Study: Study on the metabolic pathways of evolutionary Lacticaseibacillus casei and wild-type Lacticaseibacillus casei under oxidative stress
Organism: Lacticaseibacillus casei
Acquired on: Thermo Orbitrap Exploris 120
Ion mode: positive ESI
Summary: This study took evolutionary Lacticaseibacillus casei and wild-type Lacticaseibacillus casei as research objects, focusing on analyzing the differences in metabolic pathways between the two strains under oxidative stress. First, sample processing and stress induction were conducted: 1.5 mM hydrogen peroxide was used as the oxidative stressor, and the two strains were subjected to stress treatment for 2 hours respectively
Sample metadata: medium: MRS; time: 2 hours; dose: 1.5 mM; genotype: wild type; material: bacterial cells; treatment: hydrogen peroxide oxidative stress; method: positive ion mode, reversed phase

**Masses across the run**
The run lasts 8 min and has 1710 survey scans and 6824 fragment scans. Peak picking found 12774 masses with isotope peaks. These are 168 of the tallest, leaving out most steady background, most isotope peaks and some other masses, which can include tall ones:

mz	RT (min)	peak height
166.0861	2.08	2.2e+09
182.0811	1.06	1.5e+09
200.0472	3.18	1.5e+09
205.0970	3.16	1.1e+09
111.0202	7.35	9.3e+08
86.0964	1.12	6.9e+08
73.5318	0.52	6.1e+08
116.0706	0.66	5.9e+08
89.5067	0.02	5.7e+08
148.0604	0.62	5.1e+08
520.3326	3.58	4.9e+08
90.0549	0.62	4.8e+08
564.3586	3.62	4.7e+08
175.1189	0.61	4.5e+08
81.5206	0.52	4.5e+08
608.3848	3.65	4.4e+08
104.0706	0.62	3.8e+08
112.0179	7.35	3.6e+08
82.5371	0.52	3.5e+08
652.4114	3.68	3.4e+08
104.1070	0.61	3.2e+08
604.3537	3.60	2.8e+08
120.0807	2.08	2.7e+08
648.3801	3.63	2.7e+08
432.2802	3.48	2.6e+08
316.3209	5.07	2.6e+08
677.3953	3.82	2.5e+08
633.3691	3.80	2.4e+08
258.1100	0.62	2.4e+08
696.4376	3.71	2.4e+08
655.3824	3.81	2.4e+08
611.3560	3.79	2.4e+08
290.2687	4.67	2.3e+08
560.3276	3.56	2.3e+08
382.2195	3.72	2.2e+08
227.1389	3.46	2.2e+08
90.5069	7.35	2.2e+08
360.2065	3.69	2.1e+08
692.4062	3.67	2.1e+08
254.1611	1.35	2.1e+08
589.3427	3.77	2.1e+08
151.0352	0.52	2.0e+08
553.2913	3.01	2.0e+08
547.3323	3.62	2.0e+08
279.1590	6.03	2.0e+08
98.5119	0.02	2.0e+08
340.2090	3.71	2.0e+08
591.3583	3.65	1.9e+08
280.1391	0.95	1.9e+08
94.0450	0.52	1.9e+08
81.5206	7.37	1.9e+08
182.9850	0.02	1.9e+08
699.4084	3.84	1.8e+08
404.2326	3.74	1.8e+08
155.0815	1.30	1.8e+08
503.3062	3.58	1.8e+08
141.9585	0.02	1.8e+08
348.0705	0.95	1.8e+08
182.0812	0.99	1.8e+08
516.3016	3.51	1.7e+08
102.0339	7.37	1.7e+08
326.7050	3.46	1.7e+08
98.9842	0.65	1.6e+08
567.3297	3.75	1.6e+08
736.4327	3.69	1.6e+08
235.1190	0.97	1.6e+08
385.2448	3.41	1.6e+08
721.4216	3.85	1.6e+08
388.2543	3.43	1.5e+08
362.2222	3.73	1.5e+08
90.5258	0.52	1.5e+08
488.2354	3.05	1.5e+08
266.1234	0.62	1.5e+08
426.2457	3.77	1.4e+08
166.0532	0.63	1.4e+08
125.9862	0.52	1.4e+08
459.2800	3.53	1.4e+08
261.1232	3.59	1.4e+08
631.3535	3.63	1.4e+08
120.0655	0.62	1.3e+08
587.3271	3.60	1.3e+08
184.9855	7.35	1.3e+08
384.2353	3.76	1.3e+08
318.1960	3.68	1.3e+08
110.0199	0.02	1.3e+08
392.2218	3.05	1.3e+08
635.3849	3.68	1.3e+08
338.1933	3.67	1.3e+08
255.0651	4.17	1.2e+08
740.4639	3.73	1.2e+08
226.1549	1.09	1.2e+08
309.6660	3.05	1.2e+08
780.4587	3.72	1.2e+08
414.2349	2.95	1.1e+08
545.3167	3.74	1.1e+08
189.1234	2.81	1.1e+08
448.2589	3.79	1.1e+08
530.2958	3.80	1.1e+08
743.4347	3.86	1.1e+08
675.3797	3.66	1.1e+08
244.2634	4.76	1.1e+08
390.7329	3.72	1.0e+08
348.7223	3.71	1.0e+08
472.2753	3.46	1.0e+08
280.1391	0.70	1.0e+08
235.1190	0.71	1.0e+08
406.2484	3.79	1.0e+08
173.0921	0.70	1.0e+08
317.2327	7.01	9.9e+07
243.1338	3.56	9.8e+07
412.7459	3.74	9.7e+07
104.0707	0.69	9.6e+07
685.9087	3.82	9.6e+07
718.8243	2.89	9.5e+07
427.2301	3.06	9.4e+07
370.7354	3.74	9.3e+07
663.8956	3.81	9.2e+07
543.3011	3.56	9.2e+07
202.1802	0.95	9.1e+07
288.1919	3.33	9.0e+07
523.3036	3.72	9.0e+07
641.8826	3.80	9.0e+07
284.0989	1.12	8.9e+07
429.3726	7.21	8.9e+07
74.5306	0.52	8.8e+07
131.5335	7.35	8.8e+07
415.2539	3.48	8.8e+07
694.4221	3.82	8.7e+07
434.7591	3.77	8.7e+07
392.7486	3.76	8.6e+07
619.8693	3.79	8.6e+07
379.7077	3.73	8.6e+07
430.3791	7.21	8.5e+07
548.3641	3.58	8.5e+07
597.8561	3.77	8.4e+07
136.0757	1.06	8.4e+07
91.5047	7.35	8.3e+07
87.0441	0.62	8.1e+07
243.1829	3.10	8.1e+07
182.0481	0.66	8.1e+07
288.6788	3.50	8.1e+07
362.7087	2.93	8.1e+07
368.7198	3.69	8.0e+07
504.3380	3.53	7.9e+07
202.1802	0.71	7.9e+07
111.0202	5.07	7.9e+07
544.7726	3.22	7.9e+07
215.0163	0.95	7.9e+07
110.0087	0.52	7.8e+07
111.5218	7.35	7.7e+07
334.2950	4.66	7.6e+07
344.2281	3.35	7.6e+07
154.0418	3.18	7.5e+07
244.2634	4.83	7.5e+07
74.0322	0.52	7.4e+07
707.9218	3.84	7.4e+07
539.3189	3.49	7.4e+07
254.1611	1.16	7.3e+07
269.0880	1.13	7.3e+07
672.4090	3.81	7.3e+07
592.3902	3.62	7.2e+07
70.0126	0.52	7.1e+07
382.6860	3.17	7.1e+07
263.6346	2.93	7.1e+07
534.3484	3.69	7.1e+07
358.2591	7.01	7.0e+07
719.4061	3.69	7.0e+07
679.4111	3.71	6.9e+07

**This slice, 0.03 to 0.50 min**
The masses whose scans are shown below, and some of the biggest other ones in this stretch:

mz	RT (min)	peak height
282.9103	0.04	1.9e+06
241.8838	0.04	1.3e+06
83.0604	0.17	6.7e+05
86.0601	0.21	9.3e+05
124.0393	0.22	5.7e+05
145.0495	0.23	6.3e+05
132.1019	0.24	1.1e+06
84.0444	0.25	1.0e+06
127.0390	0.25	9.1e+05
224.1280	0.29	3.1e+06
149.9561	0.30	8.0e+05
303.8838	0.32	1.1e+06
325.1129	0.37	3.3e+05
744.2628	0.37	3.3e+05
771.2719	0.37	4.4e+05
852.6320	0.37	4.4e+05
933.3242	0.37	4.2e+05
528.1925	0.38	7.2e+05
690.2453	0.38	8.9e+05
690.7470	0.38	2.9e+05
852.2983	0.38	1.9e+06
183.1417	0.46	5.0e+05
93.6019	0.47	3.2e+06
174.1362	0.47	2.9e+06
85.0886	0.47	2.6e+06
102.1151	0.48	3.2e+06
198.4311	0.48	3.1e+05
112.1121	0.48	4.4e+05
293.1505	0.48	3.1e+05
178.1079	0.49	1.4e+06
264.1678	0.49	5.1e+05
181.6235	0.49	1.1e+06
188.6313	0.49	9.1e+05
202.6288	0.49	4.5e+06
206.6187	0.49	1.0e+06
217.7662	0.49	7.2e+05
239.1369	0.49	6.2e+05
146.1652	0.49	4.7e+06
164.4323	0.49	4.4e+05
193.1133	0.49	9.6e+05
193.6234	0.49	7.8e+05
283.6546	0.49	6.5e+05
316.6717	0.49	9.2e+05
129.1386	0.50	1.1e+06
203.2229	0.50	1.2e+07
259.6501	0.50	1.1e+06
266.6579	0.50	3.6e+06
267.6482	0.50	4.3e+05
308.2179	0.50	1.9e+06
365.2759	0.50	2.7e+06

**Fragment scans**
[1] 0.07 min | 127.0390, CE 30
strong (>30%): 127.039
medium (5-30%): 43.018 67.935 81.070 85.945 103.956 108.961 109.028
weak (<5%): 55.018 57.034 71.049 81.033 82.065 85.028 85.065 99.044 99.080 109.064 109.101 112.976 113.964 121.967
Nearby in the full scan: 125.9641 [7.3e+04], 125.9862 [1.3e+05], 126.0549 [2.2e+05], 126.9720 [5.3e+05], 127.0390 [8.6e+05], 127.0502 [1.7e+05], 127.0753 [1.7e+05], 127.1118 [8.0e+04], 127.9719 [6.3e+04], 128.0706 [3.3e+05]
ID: Ion formula C6H7O3+; adduct and structure open. The spectrum may be mixed.

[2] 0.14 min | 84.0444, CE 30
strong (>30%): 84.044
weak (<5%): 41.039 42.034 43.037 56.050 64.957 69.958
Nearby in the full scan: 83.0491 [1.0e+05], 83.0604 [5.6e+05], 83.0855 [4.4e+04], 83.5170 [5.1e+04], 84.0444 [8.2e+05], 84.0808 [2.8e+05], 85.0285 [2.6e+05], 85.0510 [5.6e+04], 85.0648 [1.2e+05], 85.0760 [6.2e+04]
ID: Ion formula C4H6NO+; adduct and structure open. A better scan would help confirm this. Estimated probability 0.98.
Peak assignments:
  84.044 C4H6NO+ (precursor)
  56.050 C3H6N+ loss of CO
  42.034 C2H4N+ loss of C2H2O
  41.039 C3H5+ loss of HNCO

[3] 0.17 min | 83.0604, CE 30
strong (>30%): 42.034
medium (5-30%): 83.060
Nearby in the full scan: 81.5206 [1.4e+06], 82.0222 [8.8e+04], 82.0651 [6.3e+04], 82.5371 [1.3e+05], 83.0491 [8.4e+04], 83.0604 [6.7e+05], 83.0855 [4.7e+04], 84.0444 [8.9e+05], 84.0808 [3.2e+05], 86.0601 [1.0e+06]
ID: Ion formula C4H7N2+; adduct and structure open. Estimated probability 0.99.
Peak assignments:
  83.060 C4H7N2+ (precursor)
  42.034 C2H4N+ loss of C2H3N

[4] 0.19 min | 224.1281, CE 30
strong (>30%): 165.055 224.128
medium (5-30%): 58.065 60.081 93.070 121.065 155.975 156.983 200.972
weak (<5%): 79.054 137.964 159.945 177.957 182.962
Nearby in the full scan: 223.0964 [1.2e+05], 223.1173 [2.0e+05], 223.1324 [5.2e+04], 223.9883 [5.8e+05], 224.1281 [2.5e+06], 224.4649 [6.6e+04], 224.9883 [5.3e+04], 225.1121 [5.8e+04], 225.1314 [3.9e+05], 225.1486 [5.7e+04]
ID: Ion formula C12H18NO3+; adduct and structure open. Estimated probability 1.00.
Peak assignments:
  224.128 C12H18NO3+ (precursor)
  165.055 C9H9O3+ loss of C3H9N
  121.065 C8H9O+
  93.070 C7H9+
  79.054 C6H7+
  60.081 C3H10N+
  58.065 C3H8N+

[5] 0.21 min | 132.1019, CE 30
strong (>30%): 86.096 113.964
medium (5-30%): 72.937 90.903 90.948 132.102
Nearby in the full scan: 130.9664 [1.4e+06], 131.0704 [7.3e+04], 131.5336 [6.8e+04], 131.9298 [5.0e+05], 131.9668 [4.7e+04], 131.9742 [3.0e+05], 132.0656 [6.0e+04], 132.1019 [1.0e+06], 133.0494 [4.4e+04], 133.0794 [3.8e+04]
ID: Ion C6H14NO2+, likely [M+H]+ of C6H13NO2; structure open. Estimated probability 0.97. Likely class: Carboxylic acids and derivatives.
Peak assignments:
  132.102 C6H14NO2+ (precursor)
  86.096 C5H12N+ loss of CH2O2
Structure candidates for C6H13NO2 [M+H]+, most likely first:
  Leucine, CC(C)CC(N)C(=O)O 28%
  Isoleucine, CCC(C)C(N)C(=O)O 12%
  Norleucine, CCCCC(N)C(=O)O 5%
  something else 55%

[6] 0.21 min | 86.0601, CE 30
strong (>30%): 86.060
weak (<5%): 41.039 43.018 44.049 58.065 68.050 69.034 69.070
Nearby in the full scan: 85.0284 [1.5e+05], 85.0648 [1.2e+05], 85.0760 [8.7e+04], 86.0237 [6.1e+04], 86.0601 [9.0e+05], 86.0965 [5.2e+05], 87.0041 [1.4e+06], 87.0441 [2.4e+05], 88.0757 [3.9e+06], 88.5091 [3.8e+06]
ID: Ion C4H8NO+, likely [M+H]+ of C4H7NO; structure open. Estimated probability 0.98.
Peak assignments:
  86.060 C4H8NO+ (precursor)
  69.034 C4H5O+ loss of NH3
  68.050 C4H6N+ loss of H2O
  58.065 C3H8N+ loss of CO
  44.049 C2H6N+ loss of C2H2O
  43.018 C2H3O+ loss of C2H5N
  41.039 C3H5+ loss of CH3NO

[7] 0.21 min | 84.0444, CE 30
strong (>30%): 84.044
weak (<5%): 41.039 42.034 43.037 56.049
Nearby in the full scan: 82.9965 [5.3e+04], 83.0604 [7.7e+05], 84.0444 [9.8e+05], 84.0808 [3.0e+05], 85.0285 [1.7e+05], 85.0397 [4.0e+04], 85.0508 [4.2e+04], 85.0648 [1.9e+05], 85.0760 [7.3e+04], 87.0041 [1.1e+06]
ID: Ion formula C4H6NO+; adduct and structure open. Estimated probability 1.00.
Peak assignments:
  84.044 C4H6NO+ (precursor)
  56.049 C3H6N+ loss of CO
  42.034 C2H4N+ loss of C2H2O
  41.039 C3H5+ loss of HNCO

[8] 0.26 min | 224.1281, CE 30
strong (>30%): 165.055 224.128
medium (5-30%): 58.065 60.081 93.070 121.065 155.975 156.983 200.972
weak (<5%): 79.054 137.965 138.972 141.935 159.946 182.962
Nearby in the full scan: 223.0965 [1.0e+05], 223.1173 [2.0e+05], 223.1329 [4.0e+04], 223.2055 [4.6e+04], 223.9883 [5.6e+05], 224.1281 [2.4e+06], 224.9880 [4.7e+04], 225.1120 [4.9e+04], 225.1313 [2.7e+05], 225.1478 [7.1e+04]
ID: Ion formula C12H18NO3+; adduct and structure open. Estimated probability 1.00.
Peak assignments:
  224.128 C12H18NO3+ (precursor)
  165.055 C9H9O3+ loss of C3H9N
  121.065 C8H9O+
  93.070 C7H9+
  79.054 C6H7+
  60.081 C3H10N+
  58.065 C3H8N+

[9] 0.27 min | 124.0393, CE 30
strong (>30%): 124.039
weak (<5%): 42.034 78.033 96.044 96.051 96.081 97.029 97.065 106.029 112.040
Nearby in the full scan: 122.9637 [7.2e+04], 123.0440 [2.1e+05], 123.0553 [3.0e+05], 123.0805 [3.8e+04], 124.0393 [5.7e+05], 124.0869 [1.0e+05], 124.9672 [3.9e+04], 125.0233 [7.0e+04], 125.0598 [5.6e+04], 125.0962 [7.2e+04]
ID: Ion C6H6NO2+, likely [M+H]+ of C6H5NO2; structure open. Estimated probability 1.00.
Peak assignments:
  124.039 C6H6NO2+ (precursor)
  106.029 C6H4NO+ loss of H2O
  97.029 C5H5O2+ loss of HCN
  96.044 C5H6NO+ loss of CO
  78.033 C5H4N+ loss of CH2O2
  42.034 C2H4N+ loss of C4H2O2
Structure candidates for C6H5NO2 [M+H]+, most likely first:
  nicotinic acid, O=C(O)c1cccnc1 5%
  6-oxo-1H-pyridine-3-carbaldehyde, O=Cc1ccc(=O)[nH]c1 3%
  oxazepine-5-carbaldehyde, O=CC1=CC=NOC=C1 3%
  something else 89%

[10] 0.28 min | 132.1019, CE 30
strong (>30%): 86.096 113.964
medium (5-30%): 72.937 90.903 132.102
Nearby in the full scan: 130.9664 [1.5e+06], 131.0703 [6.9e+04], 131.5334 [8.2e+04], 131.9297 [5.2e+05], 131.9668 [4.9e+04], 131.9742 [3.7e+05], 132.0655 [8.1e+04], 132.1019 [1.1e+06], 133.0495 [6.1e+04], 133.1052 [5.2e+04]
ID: Ion C6H14NO2+, likely [M+H]+ of C6H13NO2; structure open. Estimated probability 0.97. Likely class: Carboxylic acids and derivatives.
Peak assignments:
  132.102 C6H14NO2+ (precursor)
  86.096 C5H12N+ loss of CH2O2
Structure candidates for C6H13NO2 [M+H]+, most likely first:
  Leucine, CC(C)CC(N)C(=O)O 28%
  Isoleucine, CCC(C)C(N)C(=O)O 12%
  Norleucine, CCCCC(N)C(=O)O 5%
  something else 55%

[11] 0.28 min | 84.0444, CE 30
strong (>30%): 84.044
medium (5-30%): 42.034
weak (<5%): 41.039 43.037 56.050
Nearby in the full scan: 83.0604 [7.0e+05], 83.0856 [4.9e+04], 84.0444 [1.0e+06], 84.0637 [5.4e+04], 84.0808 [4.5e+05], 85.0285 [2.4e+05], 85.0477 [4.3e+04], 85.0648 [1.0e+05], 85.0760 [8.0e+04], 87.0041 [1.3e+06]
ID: Ion formula C4H6NO+; adduct and structure open. Estimated probability 1.00.
Peak assignments:
  84.044 C4H6NO+ (precursor)
  56.050 C3H6N+ loss of CO
  42.034 C2H4N+ loss of C2H2O
  41.039 C3H5+ loss of HNCO

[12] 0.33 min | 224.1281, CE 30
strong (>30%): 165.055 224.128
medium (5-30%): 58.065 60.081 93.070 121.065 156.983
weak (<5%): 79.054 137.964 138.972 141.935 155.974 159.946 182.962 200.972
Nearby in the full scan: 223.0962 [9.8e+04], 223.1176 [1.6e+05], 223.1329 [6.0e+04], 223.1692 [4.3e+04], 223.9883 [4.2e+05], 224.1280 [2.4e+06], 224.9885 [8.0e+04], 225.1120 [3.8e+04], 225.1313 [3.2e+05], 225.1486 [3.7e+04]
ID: Ion formula C12H18NO3+; adduct and structure open. Estimated probability 1.00.
Peak assignments:
  224.128 C12H18NO3+ (precursor)
  165.055 C9H9O3+ loss of C3H9N
  121.065 C8H9O+
  93.070 C7H9+
  79.054 C6H7+
  60.081 C3H10N+
  58.065 C3H8N+

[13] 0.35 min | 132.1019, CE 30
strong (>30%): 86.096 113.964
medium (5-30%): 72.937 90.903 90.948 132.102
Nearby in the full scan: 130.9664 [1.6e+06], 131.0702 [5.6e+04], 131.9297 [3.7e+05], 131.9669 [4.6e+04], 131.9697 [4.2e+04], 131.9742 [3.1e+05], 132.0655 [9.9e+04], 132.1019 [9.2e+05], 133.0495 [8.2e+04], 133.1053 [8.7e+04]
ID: Ion C6H14NO2+, likely [M+H]+ of C6H13NO2; structure open. Estimated probability 0.97.
Peak assignments:
  132.102 C6H14NO2+ (precursor)
  86.096 C5H12N+ loss of CH2O2
Structure candidates for C6H13NO2 [M+H]+, most likely first:
  Leucine, CC(C)CC(N)C(=O)O 28%
  Isoleucine, CCC(C)C(N)C(=O)O 12%
  Norleucine, CCCCC(N)C(=O)O 5%
  something else 55%

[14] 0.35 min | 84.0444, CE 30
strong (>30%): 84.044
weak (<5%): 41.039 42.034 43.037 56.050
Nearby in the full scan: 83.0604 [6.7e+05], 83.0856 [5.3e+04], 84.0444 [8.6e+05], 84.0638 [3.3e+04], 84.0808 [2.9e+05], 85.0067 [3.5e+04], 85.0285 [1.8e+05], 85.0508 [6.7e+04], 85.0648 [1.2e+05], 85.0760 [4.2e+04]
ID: Ion formula C4H6NO+; adduct and structure open. Estimated probability 1.00.
Peak assignments:
  84.044 C4H6NO+ (precursor)
  56.050 C3H6N+ loss of CO
  42.034 C2H4N+ loss of C2H2O
  41.039 C3H5+ loss of HNCO

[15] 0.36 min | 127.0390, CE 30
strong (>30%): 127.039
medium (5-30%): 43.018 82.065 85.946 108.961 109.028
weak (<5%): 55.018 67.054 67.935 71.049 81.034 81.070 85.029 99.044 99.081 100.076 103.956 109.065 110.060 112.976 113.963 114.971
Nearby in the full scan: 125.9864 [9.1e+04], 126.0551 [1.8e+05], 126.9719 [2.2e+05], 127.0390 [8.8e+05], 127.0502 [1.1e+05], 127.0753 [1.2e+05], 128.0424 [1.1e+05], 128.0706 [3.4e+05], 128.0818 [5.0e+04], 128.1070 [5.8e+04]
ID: Ion formula C6H7O3+; adduct and structure open. Estimated probability 1.00.
Peak assignments:
  127.039 C6H7O3+ (precursor)
  109.028 C6H5O2+ loss of H2O
  99.044 C5H7O2+ loss of CO
  85.029 C4H5O2+ loss of C2H2O
  81.034 C5H5O+ loss of CH2O2
  71.049 C4H7O+ loss of C2O2
  55.018 C3H3O+ loss of C3H4O2
  43.018 C2H3O+ loss of C4H4O2

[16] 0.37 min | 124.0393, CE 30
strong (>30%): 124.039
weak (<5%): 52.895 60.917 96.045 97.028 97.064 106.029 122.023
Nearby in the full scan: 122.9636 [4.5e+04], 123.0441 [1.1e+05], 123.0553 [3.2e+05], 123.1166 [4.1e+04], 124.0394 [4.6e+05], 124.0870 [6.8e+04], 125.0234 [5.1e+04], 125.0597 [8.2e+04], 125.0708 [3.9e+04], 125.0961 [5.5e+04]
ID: Ion C6H6NO2+, likely [M+H]+ of C6H5NO2; structure open. Estimated probability 0.90.
Peak assignments:
  124.039 C6H6NO2+ (precursor)
  106.029 C6H4NO+ loss of H2O
  97.028 C5H5O2+ loss of HCN
  96.045 C5H6NO+ loss of CO

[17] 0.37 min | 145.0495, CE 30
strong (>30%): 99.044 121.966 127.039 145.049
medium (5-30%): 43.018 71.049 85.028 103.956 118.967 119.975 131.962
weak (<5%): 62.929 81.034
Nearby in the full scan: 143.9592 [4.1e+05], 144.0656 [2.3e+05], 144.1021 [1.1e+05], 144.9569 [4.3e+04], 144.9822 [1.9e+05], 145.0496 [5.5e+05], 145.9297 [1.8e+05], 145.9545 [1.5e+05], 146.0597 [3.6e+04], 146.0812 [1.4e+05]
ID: Ion formula C6H9O4+; adduct and structure open. Estimated probability 0.99.
Peak assignments:
  145.049 C6H9O4+ (precursor)
  127.039 C6H7O3+ loss of H2O
  99.044 C5H7O2+ loss of CH2O2
  85.028 C4H5O2+ loss of C2H4O2
  81.034 C5H5O+ loss of CH2O2 + H2O
  71.049 C4H7O+ loss of C2H2O3
  43.018 C2H3O+

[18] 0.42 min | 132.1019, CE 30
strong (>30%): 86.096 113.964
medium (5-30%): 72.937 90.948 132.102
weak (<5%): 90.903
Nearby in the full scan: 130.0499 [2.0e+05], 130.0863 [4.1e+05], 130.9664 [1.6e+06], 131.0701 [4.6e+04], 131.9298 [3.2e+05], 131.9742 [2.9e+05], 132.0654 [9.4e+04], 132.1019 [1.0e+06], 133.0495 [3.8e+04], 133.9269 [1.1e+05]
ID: Ion C6H14NO2+, likely [M+H]+ of C6H13NO2; structure open. Estimated probability 0.97. Likely class: Carboxylic acids and derivatives.
Peak assignments:
  132.102 C6H14NO2+ (precursor)
  86.096 C5H12N+ loss of CH2O2
Structure candidates for C6H13NO2 [M+H]+, most likely first:
  Leucine, CC(C)CC(N)C(=O)O 29%
  Isoleucine, CCC(C)C(N)C(=O)O 12%
  Norleucine, CCCCC(N)C(=O)O 5%
  something else 54%

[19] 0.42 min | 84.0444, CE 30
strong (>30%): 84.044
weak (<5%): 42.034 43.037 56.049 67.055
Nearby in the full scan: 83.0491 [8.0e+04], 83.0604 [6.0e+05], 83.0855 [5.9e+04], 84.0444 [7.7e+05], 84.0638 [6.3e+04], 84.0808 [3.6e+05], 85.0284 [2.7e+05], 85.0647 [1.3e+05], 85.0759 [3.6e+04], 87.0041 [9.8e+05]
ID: Ion formula C4H6NO+; adduct and structure open. Estimated probability 1.00.
Peak assignments:
  84.044 C4H6NO+ (precursor)
  56.049 C3H6N+ loss of CO
  42.034 C2H4N+ loss of C2H2O

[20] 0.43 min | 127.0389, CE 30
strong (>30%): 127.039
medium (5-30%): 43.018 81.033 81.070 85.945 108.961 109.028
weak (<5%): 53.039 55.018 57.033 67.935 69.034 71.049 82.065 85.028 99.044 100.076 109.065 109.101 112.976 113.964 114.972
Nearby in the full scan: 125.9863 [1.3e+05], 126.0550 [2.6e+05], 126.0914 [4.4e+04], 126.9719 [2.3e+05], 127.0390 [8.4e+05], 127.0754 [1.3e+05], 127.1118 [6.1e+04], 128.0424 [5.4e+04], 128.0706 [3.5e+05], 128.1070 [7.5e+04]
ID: Ion formula C6H7O3+; adduct and structure open. Estimated probability 1.00.
Peak assignments:
  127.039 C6H7O3+ (precursor)
  109.028 C6H5O2+ loss of H2O
  99.044 C5H7O2+ loss of CO
  85.028 C4H5O2+ loss of C2H2O
  81.033 C5H5O+ loss of CH2O2
  71.049 C4H7O+ loss of C2O2
  69.034 C4H5O+ loss of C2H2O2
  57.033 C3H5O+ loss of C3H2O2
  55.018 C3H3O+ loss of C3H4O2
  53.039 C4H5+ loss of C2H2O3
  43.018 C2H3O+ loss of C4H4O2

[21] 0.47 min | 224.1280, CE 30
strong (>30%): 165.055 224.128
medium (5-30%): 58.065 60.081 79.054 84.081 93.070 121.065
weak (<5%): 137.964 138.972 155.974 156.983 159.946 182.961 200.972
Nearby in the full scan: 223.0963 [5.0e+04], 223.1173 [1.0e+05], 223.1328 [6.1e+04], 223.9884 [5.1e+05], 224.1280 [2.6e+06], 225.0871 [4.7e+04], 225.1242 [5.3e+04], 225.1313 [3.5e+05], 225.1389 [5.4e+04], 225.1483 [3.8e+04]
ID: Ion formula C12H18NO3+; adduct and structure open. Estimated probability 1.00.
Peak assignments:
  224.128 C12H18NO3+ (precursor)
  165.055 C9H9O3+ loss of C3H9N
  121.065 C8H9O+
  93.070 C7H9+
  84.081 C5H10N+
  79.054 C6H7+
  60.081 C3H10N+
  58.065 C3H8N+

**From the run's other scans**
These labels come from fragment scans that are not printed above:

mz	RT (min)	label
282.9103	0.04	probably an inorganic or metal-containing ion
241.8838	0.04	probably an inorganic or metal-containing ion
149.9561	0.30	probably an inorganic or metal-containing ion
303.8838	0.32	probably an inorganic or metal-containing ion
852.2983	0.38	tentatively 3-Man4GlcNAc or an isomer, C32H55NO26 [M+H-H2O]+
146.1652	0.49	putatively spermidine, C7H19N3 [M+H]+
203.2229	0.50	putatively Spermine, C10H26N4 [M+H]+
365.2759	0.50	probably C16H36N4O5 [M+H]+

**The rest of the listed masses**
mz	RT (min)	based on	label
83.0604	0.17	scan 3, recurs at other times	C4H7N2+ (perhaps background, or a peak's tail)
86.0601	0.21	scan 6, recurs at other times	probably C4H7NO [M+H]+ (perhaps background, or a peak's tail)
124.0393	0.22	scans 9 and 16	probably C6H5NO2 [M+H]+
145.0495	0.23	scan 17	C6H9O4+
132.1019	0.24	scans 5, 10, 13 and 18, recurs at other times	probably C6H13NO2 [M+H]+ (perhaps background, or a peak's tail)
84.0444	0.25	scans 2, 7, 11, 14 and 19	probably C4H6NO+
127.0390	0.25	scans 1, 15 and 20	probably C6H7O3+ (the spectrum may be mixed)
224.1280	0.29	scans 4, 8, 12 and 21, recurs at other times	C12H18NO3+ (perhaps background, or a peak's tail)
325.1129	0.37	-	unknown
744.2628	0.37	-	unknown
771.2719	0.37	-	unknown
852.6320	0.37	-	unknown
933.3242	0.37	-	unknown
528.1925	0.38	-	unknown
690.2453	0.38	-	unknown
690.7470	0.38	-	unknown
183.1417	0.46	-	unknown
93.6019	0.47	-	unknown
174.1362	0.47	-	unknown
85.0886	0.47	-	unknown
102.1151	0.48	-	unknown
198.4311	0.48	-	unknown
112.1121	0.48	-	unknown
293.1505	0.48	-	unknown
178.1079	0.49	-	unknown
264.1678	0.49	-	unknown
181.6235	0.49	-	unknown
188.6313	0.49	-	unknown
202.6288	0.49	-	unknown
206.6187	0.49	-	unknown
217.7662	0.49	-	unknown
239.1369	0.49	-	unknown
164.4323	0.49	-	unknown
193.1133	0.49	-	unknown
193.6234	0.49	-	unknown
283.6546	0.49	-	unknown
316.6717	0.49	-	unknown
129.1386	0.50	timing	probably [M+H-NH3]+ of the molecule that gives 146.1652 (putatively spermidine)
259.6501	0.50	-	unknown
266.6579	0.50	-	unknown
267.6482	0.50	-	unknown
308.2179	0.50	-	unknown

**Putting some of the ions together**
- At 0.49 min, 2 masses probably come from one molecule, putatively spermidine (C7H19N3): 146.1652 [M+H]+ and 129.1386 [M+H-NH3]+.